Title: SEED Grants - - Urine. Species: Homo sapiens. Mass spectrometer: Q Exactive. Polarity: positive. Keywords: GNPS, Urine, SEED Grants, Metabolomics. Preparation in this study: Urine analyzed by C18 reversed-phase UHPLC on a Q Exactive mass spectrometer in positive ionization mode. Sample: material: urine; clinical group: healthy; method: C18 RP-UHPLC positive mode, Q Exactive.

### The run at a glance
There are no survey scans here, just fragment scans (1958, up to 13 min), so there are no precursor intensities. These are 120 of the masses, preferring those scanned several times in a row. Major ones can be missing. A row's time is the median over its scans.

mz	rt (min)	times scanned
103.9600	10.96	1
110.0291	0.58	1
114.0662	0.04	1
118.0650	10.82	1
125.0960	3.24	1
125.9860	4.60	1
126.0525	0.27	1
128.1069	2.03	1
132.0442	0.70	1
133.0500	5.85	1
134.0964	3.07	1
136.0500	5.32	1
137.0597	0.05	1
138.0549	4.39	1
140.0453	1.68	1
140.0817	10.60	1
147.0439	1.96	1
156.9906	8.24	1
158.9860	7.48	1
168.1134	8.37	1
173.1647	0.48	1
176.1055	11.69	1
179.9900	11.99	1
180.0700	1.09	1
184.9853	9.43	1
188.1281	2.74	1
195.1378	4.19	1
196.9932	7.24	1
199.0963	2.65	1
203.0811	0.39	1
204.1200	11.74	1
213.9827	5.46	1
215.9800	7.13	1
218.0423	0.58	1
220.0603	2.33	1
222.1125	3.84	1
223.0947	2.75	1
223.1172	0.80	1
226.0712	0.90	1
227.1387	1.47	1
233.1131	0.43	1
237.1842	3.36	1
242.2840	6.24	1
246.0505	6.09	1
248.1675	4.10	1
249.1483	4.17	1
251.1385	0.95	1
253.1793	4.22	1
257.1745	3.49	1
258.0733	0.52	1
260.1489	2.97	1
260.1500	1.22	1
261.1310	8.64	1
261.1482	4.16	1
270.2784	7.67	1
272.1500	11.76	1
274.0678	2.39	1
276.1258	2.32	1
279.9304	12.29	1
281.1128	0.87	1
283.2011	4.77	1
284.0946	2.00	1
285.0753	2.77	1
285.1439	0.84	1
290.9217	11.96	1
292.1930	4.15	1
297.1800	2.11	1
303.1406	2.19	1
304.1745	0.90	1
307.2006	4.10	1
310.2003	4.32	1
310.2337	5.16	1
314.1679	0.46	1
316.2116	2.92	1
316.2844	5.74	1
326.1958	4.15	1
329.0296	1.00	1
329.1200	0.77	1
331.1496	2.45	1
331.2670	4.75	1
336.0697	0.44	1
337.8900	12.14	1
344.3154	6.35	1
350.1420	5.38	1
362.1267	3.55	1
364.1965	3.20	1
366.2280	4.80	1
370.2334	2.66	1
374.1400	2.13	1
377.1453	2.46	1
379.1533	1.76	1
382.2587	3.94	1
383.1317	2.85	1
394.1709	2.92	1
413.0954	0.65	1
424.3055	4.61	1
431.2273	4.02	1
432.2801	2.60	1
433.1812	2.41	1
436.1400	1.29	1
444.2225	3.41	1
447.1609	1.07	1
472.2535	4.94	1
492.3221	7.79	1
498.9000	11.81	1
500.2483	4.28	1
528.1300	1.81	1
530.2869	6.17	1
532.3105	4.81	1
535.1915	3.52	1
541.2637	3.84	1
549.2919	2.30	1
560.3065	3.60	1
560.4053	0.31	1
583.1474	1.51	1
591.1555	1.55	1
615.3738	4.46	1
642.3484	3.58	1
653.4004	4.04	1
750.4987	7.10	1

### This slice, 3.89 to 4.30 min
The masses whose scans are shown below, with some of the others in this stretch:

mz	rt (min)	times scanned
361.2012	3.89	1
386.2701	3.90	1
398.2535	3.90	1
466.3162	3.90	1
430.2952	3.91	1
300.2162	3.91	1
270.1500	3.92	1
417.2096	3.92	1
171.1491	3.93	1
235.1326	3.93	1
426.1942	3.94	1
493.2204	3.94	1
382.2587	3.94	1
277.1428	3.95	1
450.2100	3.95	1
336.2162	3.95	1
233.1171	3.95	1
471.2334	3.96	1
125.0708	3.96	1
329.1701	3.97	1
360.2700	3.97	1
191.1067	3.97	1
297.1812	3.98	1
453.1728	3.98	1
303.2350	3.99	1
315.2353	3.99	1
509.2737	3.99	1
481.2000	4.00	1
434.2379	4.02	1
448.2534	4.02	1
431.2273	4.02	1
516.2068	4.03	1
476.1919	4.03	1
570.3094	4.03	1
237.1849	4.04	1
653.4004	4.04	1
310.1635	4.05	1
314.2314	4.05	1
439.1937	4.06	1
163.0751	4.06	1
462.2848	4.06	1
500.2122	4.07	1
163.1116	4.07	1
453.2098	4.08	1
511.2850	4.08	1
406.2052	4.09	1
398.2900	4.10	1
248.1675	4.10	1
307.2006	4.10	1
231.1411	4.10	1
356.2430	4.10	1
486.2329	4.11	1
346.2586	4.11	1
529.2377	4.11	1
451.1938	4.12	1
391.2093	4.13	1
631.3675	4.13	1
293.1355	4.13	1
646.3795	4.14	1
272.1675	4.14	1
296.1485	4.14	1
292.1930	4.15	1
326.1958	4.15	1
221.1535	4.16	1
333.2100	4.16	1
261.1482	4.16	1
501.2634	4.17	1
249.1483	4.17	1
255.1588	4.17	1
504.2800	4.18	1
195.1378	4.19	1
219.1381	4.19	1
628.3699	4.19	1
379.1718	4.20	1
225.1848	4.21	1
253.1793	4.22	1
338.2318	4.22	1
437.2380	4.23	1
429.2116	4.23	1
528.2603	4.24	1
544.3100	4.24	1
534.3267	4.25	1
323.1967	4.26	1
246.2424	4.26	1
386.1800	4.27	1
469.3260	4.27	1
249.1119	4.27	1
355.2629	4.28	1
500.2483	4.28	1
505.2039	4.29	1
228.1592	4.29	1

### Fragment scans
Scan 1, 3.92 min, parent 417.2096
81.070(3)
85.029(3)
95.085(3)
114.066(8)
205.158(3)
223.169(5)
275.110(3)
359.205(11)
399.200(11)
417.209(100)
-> Neutral losses: H2O to 399.200. Tentative formulas, best first: C22H27F2N4O2+ 0.88. Top candidate: [M+H]+ of C22H26F2N4O2. Assuming C22H27F2N4O2+: fragments: 399.200 C22H25F2N4O+, 275.110 C14H13F2N4+, 223.169 C14H23O2+, 205.158 C14H21O+, 114.066 C4H8N3O+, 95.085 C7H11+, 85.029 C4H5O2+, 81.070 C6H9+. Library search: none.

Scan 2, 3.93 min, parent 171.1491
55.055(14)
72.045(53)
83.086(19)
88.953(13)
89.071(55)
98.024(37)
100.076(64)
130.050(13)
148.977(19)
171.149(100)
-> Ion C9H19N2O+, likely [M+H]+ of C9H18N2O; structure open.
Peaks:
55.055: C4H7+
72.045: C3H6NO+ (loss of C6H13N)
83.086: C6H11+ (loss of C3H8N2O)
89.071: C3H9N2O+ (loss of C6H10)
100.076: C5H10NO+ (loss of C4H9N)
171.149: C9H19N2O+ (precursor)

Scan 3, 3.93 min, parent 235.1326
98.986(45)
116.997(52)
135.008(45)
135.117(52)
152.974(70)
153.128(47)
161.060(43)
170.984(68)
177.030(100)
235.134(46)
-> Ion formula C14H19O3+; adduct and structure open. A better scan would help confirm this.
Structure candidates for C14H18O3 [M+H]+, most likely first:
CC(C)=CCCC1=CCC2C(=O)OC(=O)C2C1, p=11%
CC1(C)CC2CC(C=O)=C3COC(=O)CC32C1, p=4%
other, p=85%
Peaks:
135.117: C10H15+
153.128: C10H17O+ (loss of C4H2O2)
161.060: C10H9O2+ (loss of C4H10O)
235.134: C14H19O3+ (precursor)

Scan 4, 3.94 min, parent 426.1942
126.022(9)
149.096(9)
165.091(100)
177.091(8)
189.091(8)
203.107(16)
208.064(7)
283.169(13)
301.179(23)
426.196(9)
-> Ion formula C21H32NO6S+; adduct and structure open.
Peaks:
126.022: C2H8NO3S+
149.096: C10H13O+
165.091: C10H13O2+
177.091: C11H13O2+
189.091: C12H13O2+
203.107: C13H15O2+
208.064: C7H14NO4S+
283.169: C19H23O2+
301.179: C19H25O3+
426.196: C21H32NO6S+ (precursor)

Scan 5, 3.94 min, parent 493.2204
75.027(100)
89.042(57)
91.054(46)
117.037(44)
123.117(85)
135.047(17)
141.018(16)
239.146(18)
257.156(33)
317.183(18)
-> Fragments with one fitting formula: 123.117 C9H15+, 91.054 C7H7+. Tentative formulas, best first: C21H37N2O9S+ 0.12. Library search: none.

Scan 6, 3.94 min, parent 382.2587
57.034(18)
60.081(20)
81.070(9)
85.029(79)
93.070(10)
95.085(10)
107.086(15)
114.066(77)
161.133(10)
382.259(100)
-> Fragments are those of a acylcarnitine. Mass fits CAR 14:3;O, C21H35NO5, as [M+H]+.
Peaks:
57.034: C3H5O+
60.081: C3H10N+
81.070: C6H9+
85.029: C4H5O2+
93.070: C7H9+
95.085: C7H11+
107.086: C8H11+
161.133: C12H17+
382.259: C21H36NO5+ (precursor)

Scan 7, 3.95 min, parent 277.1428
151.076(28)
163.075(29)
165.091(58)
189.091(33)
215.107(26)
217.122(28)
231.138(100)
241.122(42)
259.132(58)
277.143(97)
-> Ion formula C16H21O4+; adduct and structure open.
Peaks:
151.076: C9H11O2+
163.075: C10H11O2+
165.091: C10H13O2+
189.091: C12H13O2+ (loss of C4H8O2)
215.107: C14H15O2+ (loss of C2H6O2)
217.122: C14H17O2+ (loss of C2H4O2)
231.138: C15H19O2+ (loss of CH2O2)
241.122: C16H17O2+ (loss of 2 H2O)
259.132: C16H19O3+ (loss of H2O)
277.143: C16H21O4+ (precursor)

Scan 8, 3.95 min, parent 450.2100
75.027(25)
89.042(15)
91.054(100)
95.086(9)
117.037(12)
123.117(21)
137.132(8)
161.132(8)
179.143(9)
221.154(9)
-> Fragments with one fitting formula: 161.132 C12H17+, 137.132 C10H17+, 123.117 C9H15+, 95.086 C7H11+, 91.054 C7H7+. No formula scored well. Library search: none.

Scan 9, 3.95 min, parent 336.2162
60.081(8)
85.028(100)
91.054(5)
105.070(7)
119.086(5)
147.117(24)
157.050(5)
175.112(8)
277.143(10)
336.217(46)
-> Ion formula C19H30NO4+; adduct and structure open. Likely class: Fatty Acyls.
Peaks:
60.081: C3H10N+
85.028: C4H5O2+
91.054: C7H7+
105.070: C8H9+
119.086: C9H11+
147.117: C11H15+
157.050: C7H9O4+
175.112: C12H15O+
277.143: C16H21O4+ (loss of C3H9N)
336.217: C19H30NO4+ (precursor)

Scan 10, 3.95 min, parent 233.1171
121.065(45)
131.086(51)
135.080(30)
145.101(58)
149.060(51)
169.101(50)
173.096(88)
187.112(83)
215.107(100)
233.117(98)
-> Ion formula C14H17O3+; adduct and structure open.
Peaks:
121.065: C8H9O+
131.086: C10H11+
135.080: C9H11O+ (loss of C5H6O2)
145.101: C11H13+ (loss of C3H4O3)
149.060: C9H9O2+ (loss of C5H8O)
169.101: C13H13+ (loss of CH2O2 + H2O)
173.096: C12H13O+ (loss of C2H4O2)
187.112: C13H15O+ (loss of CH2O2)
215.107: C14H15O2+ (loss of H2O)
233.117: C14H17O3+ (precursor)

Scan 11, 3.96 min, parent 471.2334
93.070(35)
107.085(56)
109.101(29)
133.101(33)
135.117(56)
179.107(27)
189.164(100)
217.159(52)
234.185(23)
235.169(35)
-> Tentative formulas, best first: C22H35N2O9+ 0.58. Assuming C22H35N2O9+: fragments: 235.169 C15H23O2+, 234.185 C15H24NO+, 217.159 C15H21O+, 189.164 C14H21+, 179.107 C11H15O2+, 135.117 C10H15+, 133.101 C10H13+, 109.101 C8H13+, 107.085 C8H11+, 93.070 C7H9+. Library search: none.

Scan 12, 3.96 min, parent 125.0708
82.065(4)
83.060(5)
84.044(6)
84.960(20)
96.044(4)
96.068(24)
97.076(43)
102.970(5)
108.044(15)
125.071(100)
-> Ion C6H9N2O+, likely [M+H]+ of C6H8N2O; structure open.
Peaks:
82.065: C5H8N+ (loss of HNCO)
83.060: C4H7N2+ (loss of C2H2O)
84.044: C4H6NO+ (loss of C2H3N)
96.044: C5H6NO+ (loss of CH3N)
97.076: C5H9N2+ (loss of CO)
108.044: C6H6NO+ (loss of NH3)
125.071: C6H9N2O+ (precursor)

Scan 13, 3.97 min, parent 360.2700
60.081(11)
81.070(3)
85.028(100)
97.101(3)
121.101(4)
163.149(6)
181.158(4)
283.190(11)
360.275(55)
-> Fragments with one fitting formula: 163.149 C12H19+, 85.028 C4H5O2+, 60.081 C3H10N+. No formula scored well. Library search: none.

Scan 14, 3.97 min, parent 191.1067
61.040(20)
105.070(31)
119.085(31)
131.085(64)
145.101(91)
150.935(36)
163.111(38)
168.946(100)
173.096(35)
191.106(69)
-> Ion formula C12H15O2+; adduct and structure open.
Peaks:
105.070: C8H9+ (loss of C4H6O2)
119.085: C9H11+ (loss of C3H4O2)
131.085: C10H11+ (loss of C2H4O2)
145.101: C11H13+ (loss of CH2O2)
163.111: C11H15O+ (loss of CO)
173.096: C12H13O+ (loss of H2O)
191.106: C12H15O2+ (precursor)

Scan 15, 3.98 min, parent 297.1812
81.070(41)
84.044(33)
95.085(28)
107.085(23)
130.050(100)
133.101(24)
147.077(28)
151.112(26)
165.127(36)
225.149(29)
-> [M+H]+ of C15H24N2O4. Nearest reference: FA 10:2 amide of glutamine; the fit is partial. Class: N-acyl amide.
Peaks:
81.070: C6H9+
84.044: C4H6NO+
95.085: C7H11+
107.085: C8H11+
130.050: C5H8NO3+
133.101: C10H13+
147.077: C5H11N2O3+
151.112: C10H15O+

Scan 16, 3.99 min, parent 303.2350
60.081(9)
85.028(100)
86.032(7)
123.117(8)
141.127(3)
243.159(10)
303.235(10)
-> Fragments with one fitting formula: 85.028 C4H5O2+, 60.081 C3H10N+. Tentative formulas, best first: C17H35O2S+ 0.43. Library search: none.

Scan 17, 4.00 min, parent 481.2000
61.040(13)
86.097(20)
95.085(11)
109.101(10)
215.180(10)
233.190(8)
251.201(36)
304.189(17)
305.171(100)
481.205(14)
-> Fragments with one fitting formula: 109.101 C8H13+, 95.085 C7H11+, 86.097 C5H12N+. Tentative formulas, best first: C19H33N2O12+ 0.21; C23H33N2O7S+ 0.13. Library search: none.

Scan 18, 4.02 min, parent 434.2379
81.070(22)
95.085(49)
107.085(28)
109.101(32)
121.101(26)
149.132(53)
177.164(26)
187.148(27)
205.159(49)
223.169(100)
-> Ion C20H36NO9+, likely [M+NH4]+ of C20H32O9; structure open.
Peaks:
81.070: C6H9+
95.085: C7H11+
107.085: C8H11+
109.101: C8H13+
121.101: C9H13+
149.132: C11H17+
177.164: C13H21+
187.148: C14H19+
205.159: C14H21O+
223.169: C14H23O2+

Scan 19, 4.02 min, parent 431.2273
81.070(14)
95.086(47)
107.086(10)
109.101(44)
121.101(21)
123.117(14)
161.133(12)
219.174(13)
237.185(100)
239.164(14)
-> Ion formula C21H35O9+; adduct and structure open.
Peaks:
81.070: C6H9+
95.086: C7H11+
107.086: C8H11+
109.101: C8H13+
121.101: C9H13+
123.117: C9H15+
161.133: C12H17+
219.174: C15H23O+
237.185: C15H25O2+
239.164: C14H23O3+

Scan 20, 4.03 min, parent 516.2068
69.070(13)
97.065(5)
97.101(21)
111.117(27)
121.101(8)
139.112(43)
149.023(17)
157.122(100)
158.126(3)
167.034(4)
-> Tentative composition C23H34NO12+.
Peaks:
69.070: C5H9+
97.065: C6H9O+
97.101: C7H13+
111.117: C8H15+
121.101: C9H13+
139.112: C9H15O+
149.023: C8H5O3+
157.122: C9H17O2+

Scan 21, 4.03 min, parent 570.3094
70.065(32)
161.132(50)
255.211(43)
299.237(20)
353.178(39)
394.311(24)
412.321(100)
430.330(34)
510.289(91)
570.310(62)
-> Ion C29H48NO8S+, likely [M+H]+ of C29H47NO8S; structure open. Likely class: Steroids and steroid derivatives.
Peaks:
70.065: C4H8N+
161.132: C12H17+
255.211: C19H27+
299.237: C21H31O+
353.178: C19H29O4S+
394.311: C27H40NO+
412.321: C27H42NO2+
430.330: C27H44NO3+
510.289: C27H44NO6S+ (loss of C2H4O2)
570.310: C29H48NO8S+ (precursor)

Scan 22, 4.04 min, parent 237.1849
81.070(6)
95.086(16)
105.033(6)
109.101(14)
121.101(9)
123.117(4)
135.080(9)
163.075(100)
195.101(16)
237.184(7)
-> Ion formula C15H25O2+; adduct and structure open. Some main peaks are unassigned, so the spectrum may be mixed.

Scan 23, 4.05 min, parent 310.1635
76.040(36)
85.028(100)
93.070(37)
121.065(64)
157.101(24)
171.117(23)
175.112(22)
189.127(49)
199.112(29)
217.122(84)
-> Ion formula C16H24NO5+; adduct and structure open. Likely class: Carboxylic acids and derivatives.
Peaks:
76.040: C2H6NO2+
85.028: C4H5O2+
93.070: C7H9+
121.065: C8H9O+
157.101: C12H13+
171.117: C13H15+
175.112: C12H15O+
189.127: C13H17O+
199.112: C14H15O+
217.122: C14H17O2+ (loss of C2H7NO3)

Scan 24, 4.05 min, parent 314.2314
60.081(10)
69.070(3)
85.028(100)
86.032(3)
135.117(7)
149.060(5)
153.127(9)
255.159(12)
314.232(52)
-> Lipid: CAR 10:1 (C17H31NO4, [M+H]+).
Peaks:
60.081: C3H10N+
85.028: C4H5O2+
135.117: C10H15+
149.060: C9H9O2+
153.127: C10H17O+
255.159: C14H23O4+ (loss of C3H9N)
314.232: C17H32NO4+ (precursor)

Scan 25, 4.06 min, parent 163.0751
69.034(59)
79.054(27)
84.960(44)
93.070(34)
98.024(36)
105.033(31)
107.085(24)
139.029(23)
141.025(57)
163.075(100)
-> Ion formula C10H11O2+; adduct and structure open.

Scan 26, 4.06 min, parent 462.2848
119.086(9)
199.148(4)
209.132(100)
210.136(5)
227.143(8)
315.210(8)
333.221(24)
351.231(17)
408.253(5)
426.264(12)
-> Ion C26H40NO6+, likely [M+H]+ of C26H39NO6; structure open. Likely class: Steroids and steroid derivatives.
Structure candidates for C26H39NO6 [M+H]+, most likely first:
CC(CCC(=O)NCC(=O)O)C1CCC2C3C(O)CC4=CC(=O)CCC4(C)C3CC(O)C12C (in silico), p=10%
other, p=90%
Peaks:
119.086: C9H11+
199.148: C15H19+
209.132: C16H17+
227.143: C16H19O+
315.210: C24H27+
333.221: C24H29O+
351.231: C24H31O2+
408.253: C26H34NO3+ (loss of 3 H2O)
426.264: C26H36NO4+ (loss of 2 H2O)

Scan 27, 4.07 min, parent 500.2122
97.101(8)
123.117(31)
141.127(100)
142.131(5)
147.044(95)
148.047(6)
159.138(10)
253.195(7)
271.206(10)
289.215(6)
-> Tentative composition C23H34NO11+.
Peaks:
97.101: C7H13+
123.117: C9H15+
141.127: C9H17O+
147.044: C9H7O2+
159.138: C9H19O2+
253.195: C19H25+
271.206: C19H27O+
289.215: C19H29O2+

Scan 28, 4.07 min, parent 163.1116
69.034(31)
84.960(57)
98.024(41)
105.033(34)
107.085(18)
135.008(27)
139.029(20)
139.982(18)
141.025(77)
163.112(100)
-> Tentative composition C11H15O+. Some main peaks are unassigned, so the spectrum may be mixed.

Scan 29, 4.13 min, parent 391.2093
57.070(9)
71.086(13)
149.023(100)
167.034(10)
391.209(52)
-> Ion C20H32NaO6+, likely [M+Na]+ of C20H32O6; structure open. A better scan would help confirm this.
Peaks:
57.070: C4H9+
71.086: C5H11+
149.023: C8H5O3+
167.034: C8H7O4+
391.209: C20H32NaO6+ (precursor)

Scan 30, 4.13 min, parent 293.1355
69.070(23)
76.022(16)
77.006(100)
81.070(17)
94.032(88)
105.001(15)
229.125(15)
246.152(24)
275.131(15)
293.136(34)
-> Tentative composition C14H22NaO5+. This spectrum alone may not be enough to confirm it. Some main peaks are unassigned, so the spectrum may be mixed.

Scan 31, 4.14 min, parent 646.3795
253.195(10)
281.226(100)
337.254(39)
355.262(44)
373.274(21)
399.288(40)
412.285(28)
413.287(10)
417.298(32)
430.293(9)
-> Tentative composition C32H56NO12+. Another ion of the same compound would help confirm this.
Peaks:
253.195: C19H25+
281.226: C21H29+
337.254: C24H33O+
355.262: C24H35O2+
373.274: C24H37O3+
417.298: C26H41O4+

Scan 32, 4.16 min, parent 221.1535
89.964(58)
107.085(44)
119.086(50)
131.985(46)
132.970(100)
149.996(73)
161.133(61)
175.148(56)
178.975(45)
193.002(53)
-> Tentative composition C14H21O2+. Some main peaks are unassigned, so the spectrum may be mixed.

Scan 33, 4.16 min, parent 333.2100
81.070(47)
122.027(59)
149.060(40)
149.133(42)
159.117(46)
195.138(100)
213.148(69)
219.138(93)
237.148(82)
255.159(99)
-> Tentative formulas, best first: C17H33O4S+ 0.65. Top candidate: [M+H]+ of C17H32O4S. Assuming C17H33O4S+: peaks explained: 255.159 C14H23O4+, 237.148 C14H21O3+, 219.138 C14H19O2+, 213.148 C12H21O3+, 195.138 C12H19O2+, 159.117 C12H15+, 149.133 C11H17+, 149.060 C9H9O2+, 81.070 C6H9+. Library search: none.

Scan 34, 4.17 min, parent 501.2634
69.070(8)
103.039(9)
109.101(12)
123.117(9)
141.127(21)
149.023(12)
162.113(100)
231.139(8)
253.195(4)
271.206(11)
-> Fragments with one fitting formula: 162.113 C7H16NO3+, 141.127 C9H17O+, 123.117 C9H15+, 109.101 C8H13+, 103.039 C4H7O3+, 69.070 C5H9+. No formula scored well. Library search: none.

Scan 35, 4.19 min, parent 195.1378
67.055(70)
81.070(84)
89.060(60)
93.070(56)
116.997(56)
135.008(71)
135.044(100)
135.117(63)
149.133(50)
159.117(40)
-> Neutral losses: 2 H2O to 159.117, CH2O2 to 149.133, C2H4O2 to 135.117. Fragments with one fitting formula: 149.133 C11H17+, 135.117 C10H15+, 93.070 C7H9+, 89.060 C4H9O2+, 81.070 C6H9+, 67.055 C5H7+. No formula scored well. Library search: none.

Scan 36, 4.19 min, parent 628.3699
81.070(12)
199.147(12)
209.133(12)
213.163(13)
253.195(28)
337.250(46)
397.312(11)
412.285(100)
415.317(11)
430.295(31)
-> Ion C32H54NO11+, likely [M+H]+ of C32H53NO11; structure open.

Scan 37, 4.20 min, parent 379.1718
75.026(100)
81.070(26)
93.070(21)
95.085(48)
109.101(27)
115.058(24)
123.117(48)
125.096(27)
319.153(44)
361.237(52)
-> Ion C16H31N2O4S2+, likely [M+H]+ of C16H30N2O4S2; structure open. A better scan would help confirm this.
Peaks:
75.026: C3H7S+
81.070: C6H9+
93.070: C7H9+
95.085: C7H11+
109.101: C8H13+
115.058: C6H11S+
123.117: C9H15+
125.096: C8H13O+

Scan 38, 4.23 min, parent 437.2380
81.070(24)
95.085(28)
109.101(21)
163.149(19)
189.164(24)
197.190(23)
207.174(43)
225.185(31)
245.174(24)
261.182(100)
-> Ion C20H37O10+, likely [M+H]+ of C20H36O10; structure open. Likely class: Fatty Acyls.
Peaks:
81.070: C6H9+
95.085: C7H11+
109.101: C8H13+
163.149: C12H19+
189.164: C14H21+
197.190: C13H25O+
207.174: C14H23O+
225.185: C14H25O2+
245.174: C13H25O4+

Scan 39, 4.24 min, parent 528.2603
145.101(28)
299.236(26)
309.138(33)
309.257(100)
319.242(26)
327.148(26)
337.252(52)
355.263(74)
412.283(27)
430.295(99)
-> Ion C26H42NO8S+, likely [M+H]+ of C26H41NO8S; structure open. Likely class: Steroids and steroid derivatives.
Structure candidates for C26H41NO8S [M+H]+, most likely first:
CC(CCC(=O)NCC(=O)O)C1CCC2C3CCC4CC(OS(=O)(=O)O)CCC4(C)C3CC(=O)C12C (in silico), p=12%
other, p=88%
Peaks:
145.101: C11H13+
299.236: C21H31O+
309.138: C16H23NO3S+•
309.257: C23H33+
319.242: C24H31+
327.148: C13H27O7S+
337.252: C24H33O+
355.263: C24H35O2+
412.283: C23H40O6+•
430.295: C26H40NO4+ (loss of H2O4S)

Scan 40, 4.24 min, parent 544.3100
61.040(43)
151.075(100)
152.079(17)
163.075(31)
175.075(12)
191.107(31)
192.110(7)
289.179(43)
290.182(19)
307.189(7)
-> Tentative composition C27H46NO10+.
Peaks:
151.075: C9H11O2+
163.075: C10H11O2+
175.075: C11H11O2+
191.107: C12H15O2+
289.179: C18H25O3+
307.189: C18H27O4+

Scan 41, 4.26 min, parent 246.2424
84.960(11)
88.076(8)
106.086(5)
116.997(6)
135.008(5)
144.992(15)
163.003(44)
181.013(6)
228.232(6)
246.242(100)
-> Ion C14H32NO2+, likely [M+NH4]+ of C14H28O2; structure open.

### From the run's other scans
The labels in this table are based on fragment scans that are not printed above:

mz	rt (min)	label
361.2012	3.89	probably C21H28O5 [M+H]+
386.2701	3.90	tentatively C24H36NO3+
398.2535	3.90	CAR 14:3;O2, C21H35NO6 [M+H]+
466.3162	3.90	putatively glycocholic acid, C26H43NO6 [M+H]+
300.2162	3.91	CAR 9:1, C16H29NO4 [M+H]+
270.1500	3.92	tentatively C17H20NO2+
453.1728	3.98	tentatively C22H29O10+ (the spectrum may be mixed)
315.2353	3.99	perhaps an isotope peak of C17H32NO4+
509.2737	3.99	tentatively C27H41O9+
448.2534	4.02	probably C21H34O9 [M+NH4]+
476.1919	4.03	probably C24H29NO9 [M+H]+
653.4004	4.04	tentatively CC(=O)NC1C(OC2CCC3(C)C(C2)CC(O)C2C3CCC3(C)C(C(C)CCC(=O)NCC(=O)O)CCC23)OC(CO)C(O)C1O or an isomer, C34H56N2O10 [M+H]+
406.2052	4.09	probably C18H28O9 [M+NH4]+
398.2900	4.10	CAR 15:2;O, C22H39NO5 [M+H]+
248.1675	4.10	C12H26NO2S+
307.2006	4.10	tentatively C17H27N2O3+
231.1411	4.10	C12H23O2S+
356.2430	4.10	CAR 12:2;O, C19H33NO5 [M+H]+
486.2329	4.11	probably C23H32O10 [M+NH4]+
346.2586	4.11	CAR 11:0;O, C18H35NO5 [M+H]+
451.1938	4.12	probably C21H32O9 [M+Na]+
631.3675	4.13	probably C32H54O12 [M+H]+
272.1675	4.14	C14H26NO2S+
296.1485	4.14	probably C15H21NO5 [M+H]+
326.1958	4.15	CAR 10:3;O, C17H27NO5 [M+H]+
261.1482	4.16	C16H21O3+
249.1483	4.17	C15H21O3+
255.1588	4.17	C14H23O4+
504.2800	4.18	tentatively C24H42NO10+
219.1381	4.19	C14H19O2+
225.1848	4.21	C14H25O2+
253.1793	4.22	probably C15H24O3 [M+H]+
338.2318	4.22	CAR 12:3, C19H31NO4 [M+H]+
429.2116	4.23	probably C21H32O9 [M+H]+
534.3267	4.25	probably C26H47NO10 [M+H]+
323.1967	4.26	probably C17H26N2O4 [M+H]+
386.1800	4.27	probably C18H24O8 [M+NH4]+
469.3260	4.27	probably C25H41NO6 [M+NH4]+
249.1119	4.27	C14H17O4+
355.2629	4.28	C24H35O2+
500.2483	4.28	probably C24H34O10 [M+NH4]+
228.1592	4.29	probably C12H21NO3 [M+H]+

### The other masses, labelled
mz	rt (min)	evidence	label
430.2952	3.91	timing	probably [M+H-2H2O]+ of the molecule that gives 466.3162 (putatively glycocholic acid)
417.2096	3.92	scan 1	unlabelled
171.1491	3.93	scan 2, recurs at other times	probably C9H18N2O [M+H]+ (perhaps background, or a peak's tail)
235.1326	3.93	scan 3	probably C14H19O3+
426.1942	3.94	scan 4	C21H32NO6S+
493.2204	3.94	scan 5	unlabelled
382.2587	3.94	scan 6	CAR 14:3;O, C21H35NO5 [M+H]+
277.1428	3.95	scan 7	C16H21O4+
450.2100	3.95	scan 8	unlabelled
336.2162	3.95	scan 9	C19H30NO4+
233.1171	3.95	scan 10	C14H17O3+
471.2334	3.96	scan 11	unlabelled
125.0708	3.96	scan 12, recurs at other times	probably C6H8N2O [M+H]+ (perhaps background, or a peak's tail)
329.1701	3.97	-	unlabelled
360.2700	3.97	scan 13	unlabelled
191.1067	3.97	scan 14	C12H15O2+
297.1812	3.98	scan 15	tentatively FA 10:2 amide of glutamine or an isomer, C15H24N2O4 [M+H]+
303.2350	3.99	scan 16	unlabelled
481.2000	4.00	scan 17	unlabelled
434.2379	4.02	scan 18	probably C20H32O9 [M+NH4]+
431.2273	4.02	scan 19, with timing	probably [M+H]+ of the molecule that gives 448.2534 (C21H34O9)
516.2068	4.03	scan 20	tentatively C23H34NO12+
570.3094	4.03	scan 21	probably C29H47NO8S [M+H]+
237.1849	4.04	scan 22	probably C15H25O2+ (the spectrum may be mixed)
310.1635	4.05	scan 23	C16H24NO5+
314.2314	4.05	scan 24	CAR 10:1, C17H31NO4 [M+H]+
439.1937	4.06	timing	probably [M+Na]+ of the molecule that gives 434.2379 (C20H32O9)
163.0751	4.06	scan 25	probably C10H11O2+
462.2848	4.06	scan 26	probably C26H39NO6 [M+H]+
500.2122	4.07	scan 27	tentatively C23H34NO11+
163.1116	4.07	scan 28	tentatively C11H15O+ (the spectrum may be mixed)
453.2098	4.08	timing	probably [M+Na]+ of the molecule that gives 448.2534 (C21H34O9)
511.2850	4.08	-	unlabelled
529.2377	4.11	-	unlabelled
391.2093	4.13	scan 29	probably C20H32O6 [M+Na]+
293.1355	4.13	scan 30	tentatively C14H22NaO5+ (the spectrum may be mixed)
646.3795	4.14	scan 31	tentatively C32H56NO12+
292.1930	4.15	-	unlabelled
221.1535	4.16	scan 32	tentatively C14H21O2+ (the spectrum may be mixed)
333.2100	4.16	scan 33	unlabelled
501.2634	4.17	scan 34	unlabelled
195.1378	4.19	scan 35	unlabelled
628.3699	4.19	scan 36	probably C32H53NO11 [M+H]+
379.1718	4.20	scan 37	probably C16H30N2O4S2 [M+H]+
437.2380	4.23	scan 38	probably C20H36O10 [M+H]+
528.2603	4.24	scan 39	probably C26H41NO8S [M+H]+
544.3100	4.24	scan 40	tentatively C27H46NO10+
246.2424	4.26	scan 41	probably C14H28O2 [M+NH4]+
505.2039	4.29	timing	probably [M+Na]+ of the molecule that gives 500.2483 (C24H34O10)

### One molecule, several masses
- At 3.90 min, 2 masses probably come from one molecule, putatively glycocholic acid (C26H43NO6): 466.3162 [M+H]+ and 430.2952 [M+H-2H2O]+.
- At 4.02 min, 2 masses probably come from one molecule, C20H32O9: 434.2379 [M+NH4]+ and 439.1937 [M+Na]+.
- At 4.02 min, 3 masses probably come from one molecule, C21H34O9: 448.2534 [M+NH4]+, 431.2273 [M+H]+ and 453.2098 [M+Na]+.
- At 4.28 min, 2 masses probably come from one molecule, C24H34O10: 500.2483 [M+NH4]+ and 505.2039 [M+Na]+.